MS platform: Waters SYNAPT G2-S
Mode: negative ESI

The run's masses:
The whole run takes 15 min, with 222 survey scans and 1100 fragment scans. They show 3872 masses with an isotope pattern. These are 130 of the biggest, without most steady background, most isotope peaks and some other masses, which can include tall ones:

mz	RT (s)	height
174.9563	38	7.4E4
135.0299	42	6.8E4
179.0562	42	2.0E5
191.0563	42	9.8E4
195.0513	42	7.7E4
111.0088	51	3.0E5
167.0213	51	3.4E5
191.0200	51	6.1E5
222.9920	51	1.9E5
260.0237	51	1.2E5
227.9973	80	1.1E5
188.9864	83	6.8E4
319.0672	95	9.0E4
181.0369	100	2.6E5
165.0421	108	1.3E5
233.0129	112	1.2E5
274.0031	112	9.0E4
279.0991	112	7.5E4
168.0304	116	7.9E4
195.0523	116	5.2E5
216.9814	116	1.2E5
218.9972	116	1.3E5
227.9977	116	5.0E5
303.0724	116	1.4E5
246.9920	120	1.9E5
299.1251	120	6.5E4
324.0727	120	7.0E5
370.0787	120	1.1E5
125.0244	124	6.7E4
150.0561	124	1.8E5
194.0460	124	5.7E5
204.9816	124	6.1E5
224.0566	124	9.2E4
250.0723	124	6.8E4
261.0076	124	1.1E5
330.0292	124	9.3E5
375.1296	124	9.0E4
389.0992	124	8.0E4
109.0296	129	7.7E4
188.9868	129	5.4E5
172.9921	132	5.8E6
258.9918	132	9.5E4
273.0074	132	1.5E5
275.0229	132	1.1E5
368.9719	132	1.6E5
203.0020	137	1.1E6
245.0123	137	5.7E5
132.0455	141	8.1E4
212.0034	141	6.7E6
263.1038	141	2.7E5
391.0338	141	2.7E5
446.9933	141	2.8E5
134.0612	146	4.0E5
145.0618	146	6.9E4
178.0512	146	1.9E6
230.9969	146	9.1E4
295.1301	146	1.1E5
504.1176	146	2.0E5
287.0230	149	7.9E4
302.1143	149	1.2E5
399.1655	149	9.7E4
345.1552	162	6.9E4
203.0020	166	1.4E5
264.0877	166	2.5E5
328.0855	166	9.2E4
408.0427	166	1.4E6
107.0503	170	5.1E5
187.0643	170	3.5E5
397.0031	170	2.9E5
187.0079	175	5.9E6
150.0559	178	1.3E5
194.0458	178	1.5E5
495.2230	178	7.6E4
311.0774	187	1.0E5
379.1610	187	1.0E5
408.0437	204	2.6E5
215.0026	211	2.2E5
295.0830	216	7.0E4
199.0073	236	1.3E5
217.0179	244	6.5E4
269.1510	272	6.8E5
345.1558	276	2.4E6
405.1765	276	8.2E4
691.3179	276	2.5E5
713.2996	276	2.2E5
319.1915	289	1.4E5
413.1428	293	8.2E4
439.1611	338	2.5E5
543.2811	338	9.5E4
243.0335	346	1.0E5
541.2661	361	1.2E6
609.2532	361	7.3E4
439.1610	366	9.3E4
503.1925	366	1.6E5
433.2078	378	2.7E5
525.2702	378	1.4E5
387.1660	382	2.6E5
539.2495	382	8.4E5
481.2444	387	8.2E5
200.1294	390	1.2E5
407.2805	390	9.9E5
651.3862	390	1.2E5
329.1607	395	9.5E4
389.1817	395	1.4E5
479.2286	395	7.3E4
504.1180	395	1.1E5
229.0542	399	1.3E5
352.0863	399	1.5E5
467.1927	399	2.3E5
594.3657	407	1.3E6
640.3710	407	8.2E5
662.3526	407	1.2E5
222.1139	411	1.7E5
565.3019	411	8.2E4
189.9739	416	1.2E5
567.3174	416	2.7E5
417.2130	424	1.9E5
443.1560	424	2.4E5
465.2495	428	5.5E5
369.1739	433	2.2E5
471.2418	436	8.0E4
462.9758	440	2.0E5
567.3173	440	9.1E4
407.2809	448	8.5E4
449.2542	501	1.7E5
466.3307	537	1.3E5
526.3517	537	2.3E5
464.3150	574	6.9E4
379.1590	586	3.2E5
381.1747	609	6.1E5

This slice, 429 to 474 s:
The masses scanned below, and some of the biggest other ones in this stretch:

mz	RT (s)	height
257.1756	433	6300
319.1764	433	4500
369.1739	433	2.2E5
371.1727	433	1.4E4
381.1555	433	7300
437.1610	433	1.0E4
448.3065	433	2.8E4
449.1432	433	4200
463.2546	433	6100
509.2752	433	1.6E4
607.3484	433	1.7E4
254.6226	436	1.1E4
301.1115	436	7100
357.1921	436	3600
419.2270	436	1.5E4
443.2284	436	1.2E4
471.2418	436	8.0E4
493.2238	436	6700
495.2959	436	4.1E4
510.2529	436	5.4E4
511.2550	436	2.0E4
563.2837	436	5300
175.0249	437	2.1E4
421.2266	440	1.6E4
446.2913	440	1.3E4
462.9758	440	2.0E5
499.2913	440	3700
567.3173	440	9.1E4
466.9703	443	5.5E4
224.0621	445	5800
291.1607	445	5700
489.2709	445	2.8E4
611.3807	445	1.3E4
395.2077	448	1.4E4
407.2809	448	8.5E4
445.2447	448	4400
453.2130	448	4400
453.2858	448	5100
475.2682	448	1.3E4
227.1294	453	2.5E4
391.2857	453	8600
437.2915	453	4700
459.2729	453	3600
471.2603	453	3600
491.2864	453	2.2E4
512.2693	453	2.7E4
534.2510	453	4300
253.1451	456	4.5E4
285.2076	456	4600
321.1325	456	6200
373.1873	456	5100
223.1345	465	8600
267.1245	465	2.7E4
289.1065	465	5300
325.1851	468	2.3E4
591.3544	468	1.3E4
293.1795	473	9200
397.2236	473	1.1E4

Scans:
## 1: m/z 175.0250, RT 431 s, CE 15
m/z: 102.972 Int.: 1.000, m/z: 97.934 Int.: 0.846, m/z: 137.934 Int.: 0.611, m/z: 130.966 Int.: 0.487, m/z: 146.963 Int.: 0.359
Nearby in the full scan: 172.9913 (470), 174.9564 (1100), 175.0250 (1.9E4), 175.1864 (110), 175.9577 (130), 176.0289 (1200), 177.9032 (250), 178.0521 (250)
Tentative composition C6H7O6-. Much of the strong signal is not assigned to this ion.

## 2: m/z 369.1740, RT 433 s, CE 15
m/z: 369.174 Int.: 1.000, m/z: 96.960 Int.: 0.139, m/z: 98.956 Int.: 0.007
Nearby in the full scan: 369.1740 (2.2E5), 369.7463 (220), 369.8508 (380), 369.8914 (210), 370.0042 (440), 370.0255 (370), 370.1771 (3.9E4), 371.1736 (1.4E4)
Likely epiandrosterone sulfate, CC12CCC3C(CCC4CC(OS(=O)(=O)O)CCC43C)C1CCC2=O (C19H30O5S, [M-H]-).
Peak formulas, by exact mass: 369.174 C19H29O5S- (precursor); 96.960 HO4S- hydrogen sulfate
Possible structures for C19H30O5S [M-H]- (probability): epiandrosterone sulfate, CC12CCC3C(CCC4CC(OS(=O)(=O)O)CCC43C)C1CCC2=O: 0.78; 4-androsten-3beta,17beta-diol 17-sulfate, CC12CCC(O)C=C1CCC1C2CCC2(C)C(OS(=O)(=O)O)CCC12: 0.05; not listed: 0.17

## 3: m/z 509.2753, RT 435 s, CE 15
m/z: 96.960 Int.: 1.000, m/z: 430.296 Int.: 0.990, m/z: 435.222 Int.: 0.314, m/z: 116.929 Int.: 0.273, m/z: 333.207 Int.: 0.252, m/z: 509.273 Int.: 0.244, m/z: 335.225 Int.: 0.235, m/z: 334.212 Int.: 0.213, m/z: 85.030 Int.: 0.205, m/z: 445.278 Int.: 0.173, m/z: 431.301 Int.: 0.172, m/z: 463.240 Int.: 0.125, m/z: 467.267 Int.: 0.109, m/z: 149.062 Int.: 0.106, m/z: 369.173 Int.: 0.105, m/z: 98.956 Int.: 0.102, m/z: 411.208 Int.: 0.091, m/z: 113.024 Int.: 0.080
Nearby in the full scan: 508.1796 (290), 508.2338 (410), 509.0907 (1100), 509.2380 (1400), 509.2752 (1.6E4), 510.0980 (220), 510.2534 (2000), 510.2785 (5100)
Tentative composition C27H41O9-. A better scan would help confirm this. Much of the strong signal is not assigned to this ion.

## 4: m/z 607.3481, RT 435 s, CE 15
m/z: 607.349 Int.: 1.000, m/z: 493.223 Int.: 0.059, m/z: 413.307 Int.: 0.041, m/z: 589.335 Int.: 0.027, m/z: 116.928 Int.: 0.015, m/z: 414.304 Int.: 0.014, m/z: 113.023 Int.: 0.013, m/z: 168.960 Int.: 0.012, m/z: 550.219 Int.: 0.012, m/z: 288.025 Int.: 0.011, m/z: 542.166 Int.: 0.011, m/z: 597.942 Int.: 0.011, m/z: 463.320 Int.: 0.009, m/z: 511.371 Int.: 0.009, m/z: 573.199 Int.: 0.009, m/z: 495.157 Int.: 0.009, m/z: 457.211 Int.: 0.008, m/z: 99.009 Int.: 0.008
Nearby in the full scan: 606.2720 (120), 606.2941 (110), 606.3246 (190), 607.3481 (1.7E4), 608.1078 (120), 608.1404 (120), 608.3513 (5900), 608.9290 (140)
Tentative composition C33H51O10-.

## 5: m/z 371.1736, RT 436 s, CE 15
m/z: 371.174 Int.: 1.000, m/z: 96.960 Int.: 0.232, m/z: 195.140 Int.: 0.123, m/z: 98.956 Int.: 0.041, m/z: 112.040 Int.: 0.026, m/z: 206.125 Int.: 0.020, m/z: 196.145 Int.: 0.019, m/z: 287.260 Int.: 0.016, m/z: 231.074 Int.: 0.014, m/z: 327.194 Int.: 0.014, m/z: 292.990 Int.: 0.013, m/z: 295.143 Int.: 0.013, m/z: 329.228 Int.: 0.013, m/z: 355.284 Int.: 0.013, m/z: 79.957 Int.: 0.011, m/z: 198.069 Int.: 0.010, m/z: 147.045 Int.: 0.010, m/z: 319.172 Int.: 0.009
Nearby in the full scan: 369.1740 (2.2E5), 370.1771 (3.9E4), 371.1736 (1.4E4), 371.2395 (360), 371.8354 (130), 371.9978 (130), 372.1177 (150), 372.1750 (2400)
Neutral losses: C6H8O6 to 195.140. Ranked ion formulas (unconfirmed): C15H33O6P2-, score 0.21. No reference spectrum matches.

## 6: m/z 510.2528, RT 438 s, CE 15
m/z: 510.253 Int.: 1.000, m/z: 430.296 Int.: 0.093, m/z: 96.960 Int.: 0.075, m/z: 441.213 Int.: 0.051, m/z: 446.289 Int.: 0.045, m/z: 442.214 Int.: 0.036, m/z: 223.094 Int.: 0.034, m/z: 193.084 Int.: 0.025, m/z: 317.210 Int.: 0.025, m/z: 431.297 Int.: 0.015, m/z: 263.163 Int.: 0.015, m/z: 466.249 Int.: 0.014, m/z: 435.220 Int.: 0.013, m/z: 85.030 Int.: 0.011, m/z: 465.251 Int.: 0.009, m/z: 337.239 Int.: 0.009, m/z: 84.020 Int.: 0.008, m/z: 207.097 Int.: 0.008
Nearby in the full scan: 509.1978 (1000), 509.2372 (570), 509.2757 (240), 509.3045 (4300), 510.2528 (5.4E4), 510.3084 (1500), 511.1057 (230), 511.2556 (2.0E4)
Tentative composition C26H40NO7S-.
Peak formulas, by exact mass: 510.253 C26H40NO7S- (precursor); 446.289 C26H40NO5- (O2S lost); 435.220 C24H35O5S- (C2H5NO2 lost); 430.296 C26H40NO4- (SO3 lost); 337.239 C20H33O4-; 317.210 C20H29O3-; 263.163 C16H23O3-; 96.960 HO4S-; 85.030 C4H5O2-
Possible structures for C26H41NO7S [M-H]- (probability): CC(CCC(=O)NCC(=O)O)C1CCC2C3CC=C4CC(OS(=O)(=O)O)CCC4(C)C3CCC12C: 0.32; not listed: 0.68

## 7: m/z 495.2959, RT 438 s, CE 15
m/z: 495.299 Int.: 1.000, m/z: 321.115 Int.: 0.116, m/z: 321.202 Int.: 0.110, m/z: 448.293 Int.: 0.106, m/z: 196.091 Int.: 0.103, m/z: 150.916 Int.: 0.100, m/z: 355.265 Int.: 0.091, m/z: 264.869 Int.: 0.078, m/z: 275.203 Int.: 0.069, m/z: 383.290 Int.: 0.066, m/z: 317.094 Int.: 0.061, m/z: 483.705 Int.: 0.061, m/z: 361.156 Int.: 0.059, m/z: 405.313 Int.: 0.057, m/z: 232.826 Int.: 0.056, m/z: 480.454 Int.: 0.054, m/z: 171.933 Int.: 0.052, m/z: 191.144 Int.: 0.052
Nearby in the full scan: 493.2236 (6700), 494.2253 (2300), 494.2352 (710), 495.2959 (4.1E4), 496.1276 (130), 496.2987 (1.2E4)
The ion is C27H43O8-. A better scan would help confirm this.

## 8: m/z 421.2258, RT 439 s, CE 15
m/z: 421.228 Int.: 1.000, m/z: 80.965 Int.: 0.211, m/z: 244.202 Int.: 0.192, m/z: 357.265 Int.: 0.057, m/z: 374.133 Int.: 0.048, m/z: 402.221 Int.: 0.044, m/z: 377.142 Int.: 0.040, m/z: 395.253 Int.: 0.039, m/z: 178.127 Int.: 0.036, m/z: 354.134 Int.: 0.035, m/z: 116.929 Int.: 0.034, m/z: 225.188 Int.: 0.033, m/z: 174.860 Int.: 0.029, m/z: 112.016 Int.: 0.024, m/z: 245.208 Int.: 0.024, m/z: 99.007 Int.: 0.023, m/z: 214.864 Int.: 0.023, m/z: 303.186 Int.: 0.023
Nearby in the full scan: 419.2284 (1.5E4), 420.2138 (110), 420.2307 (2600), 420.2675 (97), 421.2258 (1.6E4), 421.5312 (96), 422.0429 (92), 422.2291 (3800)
Tentatively Docusate, CCCCC(CC)COC(=O)CC(C(=O)OCC(CC)CCCC)S(=O)(=O)O or a related isomer (C20H38O7S, [M-H]-).

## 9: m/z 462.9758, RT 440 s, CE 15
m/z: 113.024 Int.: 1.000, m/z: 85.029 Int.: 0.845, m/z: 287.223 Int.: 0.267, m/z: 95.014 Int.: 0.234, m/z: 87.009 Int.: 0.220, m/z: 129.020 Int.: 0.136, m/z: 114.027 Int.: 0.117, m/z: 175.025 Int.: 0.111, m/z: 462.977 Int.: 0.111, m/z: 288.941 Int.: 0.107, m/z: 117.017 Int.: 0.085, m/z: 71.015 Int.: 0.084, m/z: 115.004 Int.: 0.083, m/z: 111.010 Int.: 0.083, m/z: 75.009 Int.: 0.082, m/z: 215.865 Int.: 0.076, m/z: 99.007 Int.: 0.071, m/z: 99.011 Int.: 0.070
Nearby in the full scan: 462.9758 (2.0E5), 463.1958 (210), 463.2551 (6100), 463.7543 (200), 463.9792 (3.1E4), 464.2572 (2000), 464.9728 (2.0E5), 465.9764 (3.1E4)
Likely formula C18H15Cl3O8 ([M-H]-, ion C18H14Cl3O8-). Class: Organooxygen compounds.
Peak formulas, by exact mass: 462.977 C18H14Cl3O8- (precursor); 175.025 C6H7O6-; 129.020 C5H5O4-; 115.004 C4H3O4-; 113.024 C5H5O3-; 111.010 C5H3O3-; 95.014 C5H3O2-; 87.009 C3H3O3-; 85.029 C4H5O2-; 75.009 C2H3O3-; 71.015 C3H3O2-
Possible structures for C18H15Cl3O8 [M-H]- (probability): Triclosan glucuronide, O=C(O)C1OC(Oc2cc(Cl)ccc2Oc2ccc(Cl)cc2Cl)C(O)C(O)C1O: 0.38; not listed: 0.62

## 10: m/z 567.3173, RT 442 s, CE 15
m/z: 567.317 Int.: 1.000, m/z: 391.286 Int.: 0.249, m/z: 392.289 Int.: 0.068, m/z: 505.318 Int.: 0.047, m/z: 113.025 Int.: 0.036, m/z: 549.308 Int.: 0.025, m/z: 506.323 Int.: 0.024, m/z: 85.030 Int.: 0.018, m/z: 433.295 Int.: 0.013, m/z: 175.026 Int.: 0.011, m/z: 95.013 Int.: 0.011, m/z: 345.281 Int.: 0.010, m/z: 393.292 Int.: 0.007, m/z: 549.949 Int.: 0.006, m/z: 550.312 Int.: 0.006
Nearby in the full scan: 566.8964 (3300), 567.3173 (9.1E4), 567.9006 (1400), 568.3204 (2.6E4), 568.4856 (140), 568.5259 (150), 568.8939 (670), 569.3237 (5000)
Tentatively deoxycholic acid 3-glucuronide, CC(CCC(=O)O)C1CCC2C3CCC4CC(OC5OC(C(=O)O)C(O)C(O)C5O)CCC4(C)C3CC(O)C12C or a related isomer (C30H48O10, [M-H]-).
Peak formulas, by exact mass: 567.317 C30H47O10- (precursor); 549.308 C30H45O9- (H2O lost); 505.318 C29H45O7- (CH2O3 lost); 433.295 C26H41O5-; 391.286 C24H39O4-; 175.026 C6H7O6-; 113.025 C5H5O3-; 95.013 C5H3O2-; 85.030 C4H5O2-
Possible structures for C30H48O10 [M-H]- (probability): deoxycholic acid 3-glucuronide, CC(CCC(=O)O)C1CCC2C3CCC4CC(OC5OC(C(=O)O)C(O)C(O)C5O)CCC4(C)C3CC(O)C12C: 0.49; hyodeoxycholate 6-O-(beta-glucuronate), CC(CCC(=O)O)C1CCC2C3CC(OC4OC(C(=O)O)C(O)C(O)C4O)C4CC(O)CCC4(C)C3CCC12C: 0.06; not listed: 0.45

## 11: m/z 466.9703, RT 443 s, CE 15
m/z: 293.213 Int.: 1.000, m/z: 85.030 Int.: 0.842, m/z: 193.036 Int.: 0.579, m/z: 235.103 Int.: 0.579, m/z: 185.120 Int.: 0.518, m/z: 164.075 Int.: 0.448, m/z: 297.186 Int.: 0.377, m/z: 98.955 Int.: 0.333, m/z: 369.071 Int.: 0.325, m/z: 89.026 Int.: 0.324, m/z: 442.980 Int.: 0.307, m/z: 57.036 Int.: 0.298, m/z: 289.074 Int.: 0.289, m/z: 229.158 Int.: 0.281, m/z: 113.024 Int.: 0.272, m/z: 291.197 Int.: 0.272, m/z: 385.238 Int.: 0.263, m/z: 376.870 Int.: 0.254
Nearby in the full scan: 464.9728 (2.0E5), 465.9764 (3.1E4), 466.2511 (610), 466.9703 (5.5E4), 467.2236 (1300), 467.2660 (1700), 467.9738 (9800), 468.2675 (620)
Formula: undetermined. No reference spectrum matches.

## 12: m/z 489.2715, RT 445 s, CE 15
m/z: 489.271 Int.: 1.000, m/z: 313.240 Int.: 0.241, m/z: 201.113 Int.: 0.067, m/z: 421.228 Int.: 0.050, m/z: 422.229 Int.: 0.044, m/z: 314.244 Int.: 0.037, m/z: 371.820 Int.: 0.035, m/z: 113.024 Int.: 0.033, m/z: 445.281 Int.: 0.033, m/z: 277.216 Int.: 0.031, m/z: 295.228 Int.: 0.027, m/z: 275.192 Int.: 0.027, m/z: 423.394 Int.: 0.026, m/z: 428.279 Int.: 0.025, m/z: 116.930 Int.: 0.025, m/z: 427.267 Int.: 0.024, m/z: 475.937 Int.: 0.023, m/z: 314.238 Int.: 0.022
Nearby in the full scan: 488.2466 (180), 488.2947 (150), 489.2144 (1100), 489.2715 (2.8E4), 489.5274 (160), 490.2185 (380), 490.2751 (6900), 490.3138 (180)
Likely formula C24H42O10 ([M-H]-, ion C24H41O10-). A better scan would help confirm this.
Peak formulas, by exact mass: 489.271 C24H41O10- (precursor); 445.281 C23H41O8- (CO2 lost); 427.267 C23H39O7- (CH2O3 lost); 313.240 C18H33O4-; 295.228 C18H31O3-; 277.216 C18H29O2-; 201.113 C10H17O4-; 113.024 C5H5O3-
Possible structures for C24H42O10 [M-H]- (probability): 9-Hydroxy-10-O-glucuronoside-12Z-octadecenoate, CCCCCC=CCC(OC1OC(C(=O)O)C(O)C(O)C1O)C(O)CCCCCCCC(=O)O: 0.07; 10-Hydroxy-octadec-12Z-enoate-9-glucuronide, CCCCCC=CCC(O)C(CCCCCCCC(=O)O)OC1OC(C(=O)O)C(O)C(O)C1O: 0.07; 12-Hydroxy-13-O-glucuronoside-octadec-9Z-enoate, CCCCCC(O)C(CC=CCCCCCCCC(=O)O)OC1OC(C(=O)O)C(O)C(O)C1O: 0.04; not listed: 0.82

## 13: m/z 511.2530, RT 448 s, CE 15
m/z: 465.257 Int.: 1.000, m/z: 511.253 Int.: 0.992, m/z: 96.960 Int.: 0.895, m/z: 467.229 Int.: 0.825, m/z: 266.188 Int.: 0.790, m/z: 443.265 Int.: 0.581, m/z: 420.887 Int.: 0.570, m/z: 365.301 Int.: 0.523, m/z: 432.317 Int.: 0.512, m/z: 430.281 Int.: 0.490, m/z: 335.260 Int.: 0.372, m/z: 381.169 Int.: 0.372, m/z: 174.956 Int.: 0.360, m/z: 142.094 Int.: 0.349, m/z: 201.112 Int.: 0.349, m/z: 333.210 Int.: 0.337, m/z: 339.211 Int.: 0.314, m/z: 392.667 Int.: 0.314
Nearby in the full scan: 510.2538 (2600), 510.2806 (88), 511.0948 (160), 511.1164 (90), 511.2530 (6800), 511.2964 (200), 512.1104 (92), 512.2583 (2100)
The ion is C24H40NaO10-. This ion alone may not settle the call. Much of the strong signal is not assigned to this ion.

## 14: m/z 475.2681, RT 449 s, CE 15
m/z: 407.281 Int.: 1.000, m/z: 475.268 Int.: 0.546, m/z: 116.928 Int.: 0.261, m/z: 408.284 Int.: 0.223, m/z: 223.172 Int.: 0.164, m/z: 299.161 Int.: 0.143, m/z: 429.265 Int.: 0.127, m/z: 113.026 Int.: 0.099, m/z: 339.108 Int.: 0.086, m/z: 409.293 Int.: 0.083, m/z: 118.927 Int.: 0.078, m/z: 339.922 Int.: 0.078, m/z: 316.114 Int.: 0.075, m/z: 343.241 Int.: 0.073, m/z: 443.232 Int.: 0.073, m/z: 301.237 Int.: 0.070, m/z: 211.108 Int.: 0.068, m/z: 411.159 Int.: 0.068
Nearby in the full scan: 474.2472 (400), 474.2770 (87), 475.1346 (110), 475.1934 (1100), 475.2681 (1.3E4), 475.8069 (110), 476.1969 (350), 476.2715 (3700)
Tentative composition C25H40NaO7-. This ion alone may not settle the call.
Peak formulas, by exact mass: 475.268 C25H40NaO7- (precursor); 429.265 C24H38NaO5- (CH2O2 lost); 301.237 C17H33O4-; 299.161 C17H24NaO3-; 223.172 C14H23O2-; 113.026 C5H5O3-

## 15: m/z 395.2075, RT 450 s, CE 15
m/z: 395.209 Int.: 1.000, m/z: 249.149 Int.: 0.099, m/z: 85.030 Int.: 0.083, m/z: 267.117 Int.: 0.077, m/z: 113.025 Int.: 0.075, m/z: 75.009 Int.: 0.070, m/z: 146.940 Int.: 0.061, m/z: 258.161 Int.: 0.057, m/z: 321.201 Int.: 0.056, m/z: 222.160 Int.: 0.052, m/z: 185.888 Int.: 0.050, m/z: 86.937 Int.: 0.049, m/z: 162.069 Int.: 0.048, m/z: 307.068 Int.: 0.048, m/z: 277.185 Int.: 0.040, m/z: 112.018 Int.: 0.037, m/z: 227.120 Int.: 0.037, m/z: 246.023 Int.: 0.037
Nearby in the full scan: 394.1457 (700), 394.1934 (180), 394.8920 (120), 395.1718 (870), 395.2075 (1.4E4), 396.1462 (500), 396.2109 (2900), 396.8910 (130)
Tentative composition C21H31O7-.

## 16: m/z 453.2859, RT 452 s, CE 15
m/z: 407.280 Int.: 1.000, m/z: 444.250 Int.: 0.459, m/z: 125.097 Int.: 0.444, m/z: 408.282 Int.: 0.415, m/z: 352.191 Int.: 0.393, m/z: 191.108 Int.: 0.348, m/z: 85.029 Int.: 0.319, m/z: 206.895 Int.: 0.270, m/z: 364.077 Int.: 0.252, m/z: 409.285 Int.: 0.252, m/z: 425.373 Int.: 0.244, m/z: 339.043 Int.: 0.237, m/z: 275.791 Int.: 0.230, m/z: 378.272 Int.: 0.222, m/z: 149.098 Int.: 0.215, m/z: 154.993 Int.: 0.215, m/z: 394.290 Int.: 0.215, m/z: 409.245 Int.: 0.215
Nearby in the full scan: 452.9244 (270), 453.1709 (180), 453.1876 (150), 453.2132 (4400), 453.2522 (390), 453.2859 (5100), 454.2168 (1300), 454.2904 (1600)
Tentative composition C25H41O7-. Much of the strong signal is not assigned to this ion. The spectrum may be mixed.

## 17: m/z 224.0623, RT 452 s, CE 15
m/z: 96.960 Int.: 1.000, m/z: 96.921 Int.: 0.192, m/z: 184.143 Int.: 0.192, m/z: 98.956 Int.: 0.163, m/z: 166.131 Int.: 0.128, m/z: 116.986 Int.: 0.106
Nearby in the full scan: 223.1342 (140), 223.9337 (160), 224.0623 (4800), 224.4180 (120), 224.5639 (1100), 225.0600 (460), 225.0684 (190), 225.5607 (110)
Reads as multiply charged ion. This ion alone may not settle the call.

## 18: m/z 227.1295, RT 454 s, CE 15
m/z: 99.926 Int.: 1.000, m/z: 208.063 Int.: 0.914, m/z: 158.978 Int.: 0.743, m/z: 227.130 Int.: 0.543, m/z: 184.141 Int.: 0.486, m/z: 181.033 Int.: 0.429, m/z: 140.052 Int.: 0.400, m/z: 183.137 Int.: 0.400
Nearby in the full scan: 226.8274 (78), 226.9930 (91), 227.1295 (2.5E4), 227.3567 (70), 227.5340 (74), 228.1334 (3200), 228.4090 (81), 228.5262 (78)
Tentative composition C12H19O4-. A better scan would help confirm this. Much of the strong signal is not assigned to this ion.

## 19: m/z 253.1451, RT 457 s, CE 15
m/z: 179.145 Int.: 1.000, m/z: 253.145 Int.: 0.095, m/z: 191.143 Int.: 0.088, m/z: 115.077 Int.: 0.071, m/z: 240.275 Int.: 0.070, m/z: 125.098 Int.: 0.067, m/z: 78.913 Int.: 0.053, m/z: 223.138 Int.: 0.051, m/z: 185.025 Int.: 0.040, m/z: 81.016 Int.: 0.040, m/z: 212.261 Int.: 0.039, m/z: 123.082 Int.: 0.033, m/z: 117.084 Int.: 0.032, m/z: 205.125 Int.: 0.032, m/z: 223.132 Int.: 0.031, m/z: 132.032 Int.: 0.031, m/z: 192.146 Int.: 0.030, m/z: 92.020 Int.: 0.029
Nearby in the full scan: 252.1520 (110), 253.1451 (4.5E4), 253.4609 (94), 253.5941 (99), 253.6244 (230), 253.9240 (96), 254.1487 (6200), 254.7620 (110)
Likely formula C14H22O4 ([M-H]-, ion C14H21O4-).
Peak formulas, by exact mass: 253.145 C14H21O4- (precursor); 191.143 C13H19O- (CH2O3 lost); 179.145 C12H19O- (C2H2O3 lost); 125.098 C8H13O-; 115.077 C6H11O2-

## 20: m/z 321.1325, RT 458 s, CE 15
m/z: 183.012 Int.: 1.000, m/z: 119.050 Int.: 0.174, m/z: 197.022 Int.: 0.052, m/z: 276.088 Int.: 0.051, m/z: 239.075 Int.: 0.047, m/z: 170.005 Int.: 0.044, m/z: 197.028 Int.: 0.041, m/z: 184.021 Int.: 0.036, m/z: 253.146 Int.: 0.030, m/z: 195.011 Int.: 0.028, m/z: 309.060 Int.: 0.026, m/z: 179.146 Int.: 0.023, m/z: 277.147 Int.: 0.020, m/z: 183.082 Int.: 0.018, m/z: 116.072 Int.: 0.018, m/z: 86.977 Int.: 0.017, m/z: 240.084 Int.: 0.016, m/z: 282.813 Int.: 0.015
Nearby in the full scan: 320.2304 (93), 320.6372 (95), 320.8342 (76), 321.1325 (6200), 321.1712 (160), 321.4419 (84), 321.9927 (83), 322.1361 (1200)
Elutes with scan 19, and the two masses fit one molecule, C14H22O4, as [M-H]- there and [M-H+HCOONa]- here. The ion is then C15H22NaO6-.

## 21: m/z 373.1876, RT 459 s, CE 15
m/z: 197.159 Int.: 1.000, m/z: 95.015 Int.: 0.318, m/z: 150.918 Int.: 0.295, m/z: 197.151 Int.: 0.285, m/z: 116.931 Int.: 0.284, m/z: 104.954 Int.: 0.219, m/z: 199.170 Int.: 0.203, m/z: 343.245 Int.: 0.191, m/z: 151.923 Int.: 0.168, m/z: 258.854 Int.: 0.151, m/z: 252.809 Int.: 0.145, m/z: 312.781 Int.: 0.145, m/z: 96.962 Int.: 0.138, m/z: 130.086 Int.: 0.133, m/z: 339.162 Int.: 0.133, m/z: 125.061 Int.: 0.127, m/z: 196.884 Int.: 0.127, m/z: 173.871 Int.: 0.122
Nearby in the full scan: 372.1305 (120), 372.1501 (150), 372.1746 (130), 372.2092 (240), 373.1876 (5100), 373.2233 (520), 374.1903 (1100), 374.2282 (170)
Tentative composition C18H29O8-. A better scan would help confirm this. Much of the strong signal is not assigned to this ion.

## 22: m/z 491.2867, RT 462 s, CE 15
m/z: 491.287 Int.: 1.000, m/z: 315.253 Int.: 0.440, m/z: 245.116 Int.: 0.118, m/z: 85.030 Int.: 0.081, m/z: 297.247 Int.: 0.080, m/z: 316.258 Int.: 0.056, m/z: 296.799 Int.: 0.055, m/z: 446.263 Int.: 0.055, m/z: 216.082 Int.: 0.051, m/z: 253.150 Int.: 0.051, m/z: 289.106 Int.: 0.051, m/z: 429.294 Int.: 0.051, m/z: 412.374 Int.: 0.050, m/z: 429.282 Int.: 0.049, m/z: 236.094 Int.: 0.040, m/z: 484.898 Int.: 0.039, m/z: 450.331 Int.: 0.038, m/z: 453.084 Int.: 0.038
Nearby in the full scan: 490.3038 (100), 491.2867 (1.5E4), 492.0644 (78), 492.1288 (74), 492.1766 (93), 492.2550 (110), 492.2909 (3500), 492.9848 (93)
Neutral losses: CH3NO to 446.263, C6H8O6 to 315.253. Formula: undetermined. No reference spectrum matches.

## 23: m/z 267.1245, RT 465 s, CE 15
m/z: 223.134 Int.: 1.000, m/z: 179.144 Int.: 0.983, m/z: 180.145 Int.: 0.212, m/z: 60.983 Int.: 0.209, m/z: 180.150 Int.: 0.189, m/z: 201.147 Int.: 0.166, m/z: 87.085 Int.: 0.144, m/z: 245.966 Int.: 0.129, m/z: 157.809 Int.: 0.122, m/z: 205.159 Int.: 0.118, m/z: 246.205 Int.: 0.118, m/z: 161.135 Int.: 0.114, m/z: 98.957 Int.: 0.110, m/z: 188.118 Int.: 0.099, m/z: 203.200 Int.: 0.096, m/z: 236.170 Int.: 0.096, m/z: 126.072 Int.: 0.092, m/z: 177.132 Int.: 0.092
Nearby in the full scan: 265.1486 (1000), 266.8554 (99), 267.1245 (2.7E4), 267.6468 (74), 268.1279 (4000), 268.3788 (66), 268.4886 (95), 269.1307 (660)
Likely formula C14H20O5 ([M-H]-, ion C14H19O5-).
Peak formulas, by exact mass: 223.134 C13H19O3- (CO2 lost); 179.144 C12H19O- (C2O4 lost)
Possible structures for C14H20O5 [M-H]- (probability): CCCCCc1oc(CCC(=O)O)c(C(=O)O)c1C: 0.38; 2-(1-carboxyethyl)-4-methyl-5-pentylfuran-3-carboxylic acid, CCCCCc1oc(C(C)C(=O)O)c(C(=O)O)c1C: 0.04; not listed: 0.58

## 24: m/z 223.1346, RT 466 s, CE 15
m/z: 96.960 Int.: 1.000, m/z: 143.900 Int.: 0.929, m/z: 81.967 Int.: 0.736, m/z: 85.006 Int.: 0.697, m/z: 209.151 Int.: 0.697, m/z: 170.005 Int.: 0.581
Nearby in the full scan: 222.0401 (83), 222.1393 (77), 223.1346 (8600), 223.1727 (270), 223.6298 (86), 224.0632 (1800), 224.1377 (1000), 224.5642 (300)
Elutes with scan 23, which has this ion among its fragments, so it may be a piece formed before the scan. Going by this scan only: The ion is C13H19O3-. A better scan would help confirm this. Much of the strong signal is not assigned to this ion.

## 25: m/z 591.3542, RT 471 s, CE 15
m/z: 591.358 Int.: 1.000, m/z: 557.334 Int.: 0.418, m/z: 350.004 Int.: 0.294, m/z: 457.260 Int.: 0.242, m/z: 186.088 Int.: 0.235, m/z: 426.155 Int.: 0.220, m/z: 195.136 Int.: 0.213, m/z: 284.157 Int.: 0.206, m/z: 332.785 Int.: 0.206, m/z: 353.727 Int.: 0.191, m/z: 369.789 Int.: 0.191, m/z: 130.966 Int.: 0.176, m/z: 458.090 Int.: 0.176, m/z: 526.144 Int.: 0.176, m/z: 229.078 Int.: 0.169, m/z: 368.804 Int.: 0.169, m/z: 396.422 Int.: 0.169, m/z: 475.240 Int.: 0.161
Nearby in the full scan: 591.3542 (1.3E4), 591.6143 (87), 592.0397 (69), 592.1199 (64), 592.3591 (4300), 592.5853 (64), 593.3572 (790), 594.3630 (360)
Formula: undetermined. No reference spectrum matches.

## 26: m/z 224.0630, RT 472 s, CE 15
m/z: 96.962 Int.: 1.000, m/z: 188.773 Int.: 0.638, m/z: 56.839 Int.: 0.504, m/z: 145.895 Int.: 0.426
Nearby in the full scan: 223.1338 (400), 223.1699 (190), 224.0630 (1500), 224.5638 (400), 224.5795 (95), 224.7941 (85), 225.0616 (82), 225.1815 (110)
Reads as inorganic or metal-containing ion. A better scan would help confirm this. The spectrum may be mixed.

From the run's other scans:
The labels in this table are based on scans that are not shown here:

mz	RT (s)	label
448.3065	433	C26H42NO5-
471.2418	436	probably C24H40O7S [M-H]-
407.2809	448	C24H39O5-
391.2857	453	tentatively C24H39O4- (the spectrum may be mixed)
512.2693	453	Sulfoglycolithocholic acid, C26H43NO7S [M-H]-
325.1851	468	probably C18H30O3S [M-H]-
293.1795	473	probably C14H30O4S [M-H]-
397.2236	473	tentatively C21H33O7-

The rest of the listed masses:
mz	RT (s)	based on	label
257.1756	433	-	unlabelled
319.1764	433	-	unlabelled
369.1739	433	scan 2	likely epiandrosterone sulfate, C19H30O5S [M-H]-
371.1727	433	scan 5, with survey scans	probably an isotope peak of 369.1739
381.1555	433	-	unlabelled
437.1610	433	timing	probably [M-H+HCOONa]- of the molecule that gives 369.1739 (likely epiandrosterone sulfate)
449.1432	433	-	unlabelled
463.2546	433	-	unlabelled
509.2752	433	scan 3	tentatively C27H41O9- (the spectrum may be mixed)
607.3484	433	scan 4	tentatively C33H51O10-
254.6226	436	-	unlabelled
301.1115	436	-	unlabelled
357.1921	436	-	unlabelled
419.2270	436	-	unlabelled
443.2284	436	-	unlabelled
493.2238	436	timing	probably [M+Na-2H]- of the molecule that gives 471.2418 (C24H40O7S)
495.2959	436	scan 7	probably C27H43O8-
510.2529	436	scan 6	tentatively C26H40NO7S-
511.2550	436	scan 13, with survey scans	probably an isotope peak of 510.2529, and not the ion that its scan alone suggests
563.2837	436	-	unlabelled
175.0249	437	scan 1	tentatively C6H7O6- (the spectrum may be mixed)
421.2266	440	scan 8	tentatively Docusate or an isomer, C20H38O7S [M-H]-, usually a lab contaminant
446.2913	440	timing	probably an in-source fragment of the molecule that gives 510.2529 (tentatively C26H40NO7S-)
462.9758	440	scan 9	probably C18H15Cl3O8 [M-H]-
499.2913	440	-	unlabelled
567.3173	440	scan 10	tentatively deoxycholic acid 3-glucuronide or an isomer, C30H48O10 [M-H]-
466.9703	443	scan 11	unlabelled
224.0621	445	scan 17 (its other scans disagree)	probably a multiply charged ion
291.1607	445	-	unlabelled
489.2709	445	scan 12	probably C24H42O10 [M-H]-
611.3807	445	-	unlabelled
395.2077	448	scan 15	tentatively C21H31O7-
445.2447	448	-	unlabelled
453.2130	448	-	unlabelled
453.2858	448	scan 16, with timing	probably [M+HCOO]- of the molecule that gives 407.2809 (C24H40O5)
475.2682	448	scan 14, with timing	probably [M-H+HCOONa]- of the molecule that gives 407.2809 (C24H40O5)
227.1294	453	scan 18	tentatively C12H19O4- (the spectrum may be mixed)
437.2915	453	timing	probably [M+HCOO]- of the molecule that gives 391.2857 (tentatively C24H40O4)
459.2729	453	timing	probably [M-H+HCOONa]- of the molecule that gives 391.2857 (tentatively C24H40O4)
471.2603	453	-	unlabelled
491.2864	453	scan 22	unlabelled
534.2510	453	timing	probably [M+Na-2H]- of the molecule that gives 512.2693 (Sulfoglycolithocholic acid)
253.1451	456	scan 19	probably C14H22O4 [M-H]-
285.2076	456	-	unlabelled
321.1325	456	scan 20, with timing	probably [M-H+HCOONa]- of the molecule that gives 253.1451 (C14H22O4)
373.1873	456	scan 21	tentatively C18H29O8- (the spectrum may be mixed)
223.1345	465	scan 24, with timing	C13H19O3-, probably an in-source fragment of the molecule that gives 267.1245 (C14H20O5)
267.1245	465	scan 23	probably C14H20O5 [M-H]-
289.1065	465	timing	probably [M+Na-2H]- of the molecule that gives 267.1245 (C14H20O5)
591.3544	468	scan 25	unlabelled

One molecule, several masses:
- At 433 s, 2 masses probably come from one molecule, likely epiandrosterone sulfate (C19H30O5S): 369.1739 [M-H]- and 437.1610 [M-H+HCOONa]-.
- At 436 s, 2 masses probably come from one molecule, C24H40O7S: 471.2418 [M-H]- and 493.2238 [M+Na-2H]-.
- At 448 s, 3 masses probably come from one molecule, C24H40O5: 407.2809 [M-H]-, 453.2858 [M+HCOO]- and 475.2682 [M-H+HCOONa]-.
- At 453 s, 2 masses probably come from one molecule, Sulfoglycolithocholic acid (C26H43NO7S): 512.2693 [M-H]- and 534.2510 [M+Na-2H]-.
- At 453 s, 3 masses probably come from one molecule, C24H40O4: 391.2857 [M-H]-, 437.2915 [M+HCOO]- and 459.2729 [M-H+HCOONa]-.
- At 456 s, 2 masses probably come from one molecule, C14H22O4: 253.1451 [M-H]- and 321.1325 [M-H+HCOONa]-.
- At 465 s, 3 masses probably come from one molecule, C14H20O5: 267.1245 [M-H]-, 289.1065 [M+Na-2H]- and 223.1345 fragment.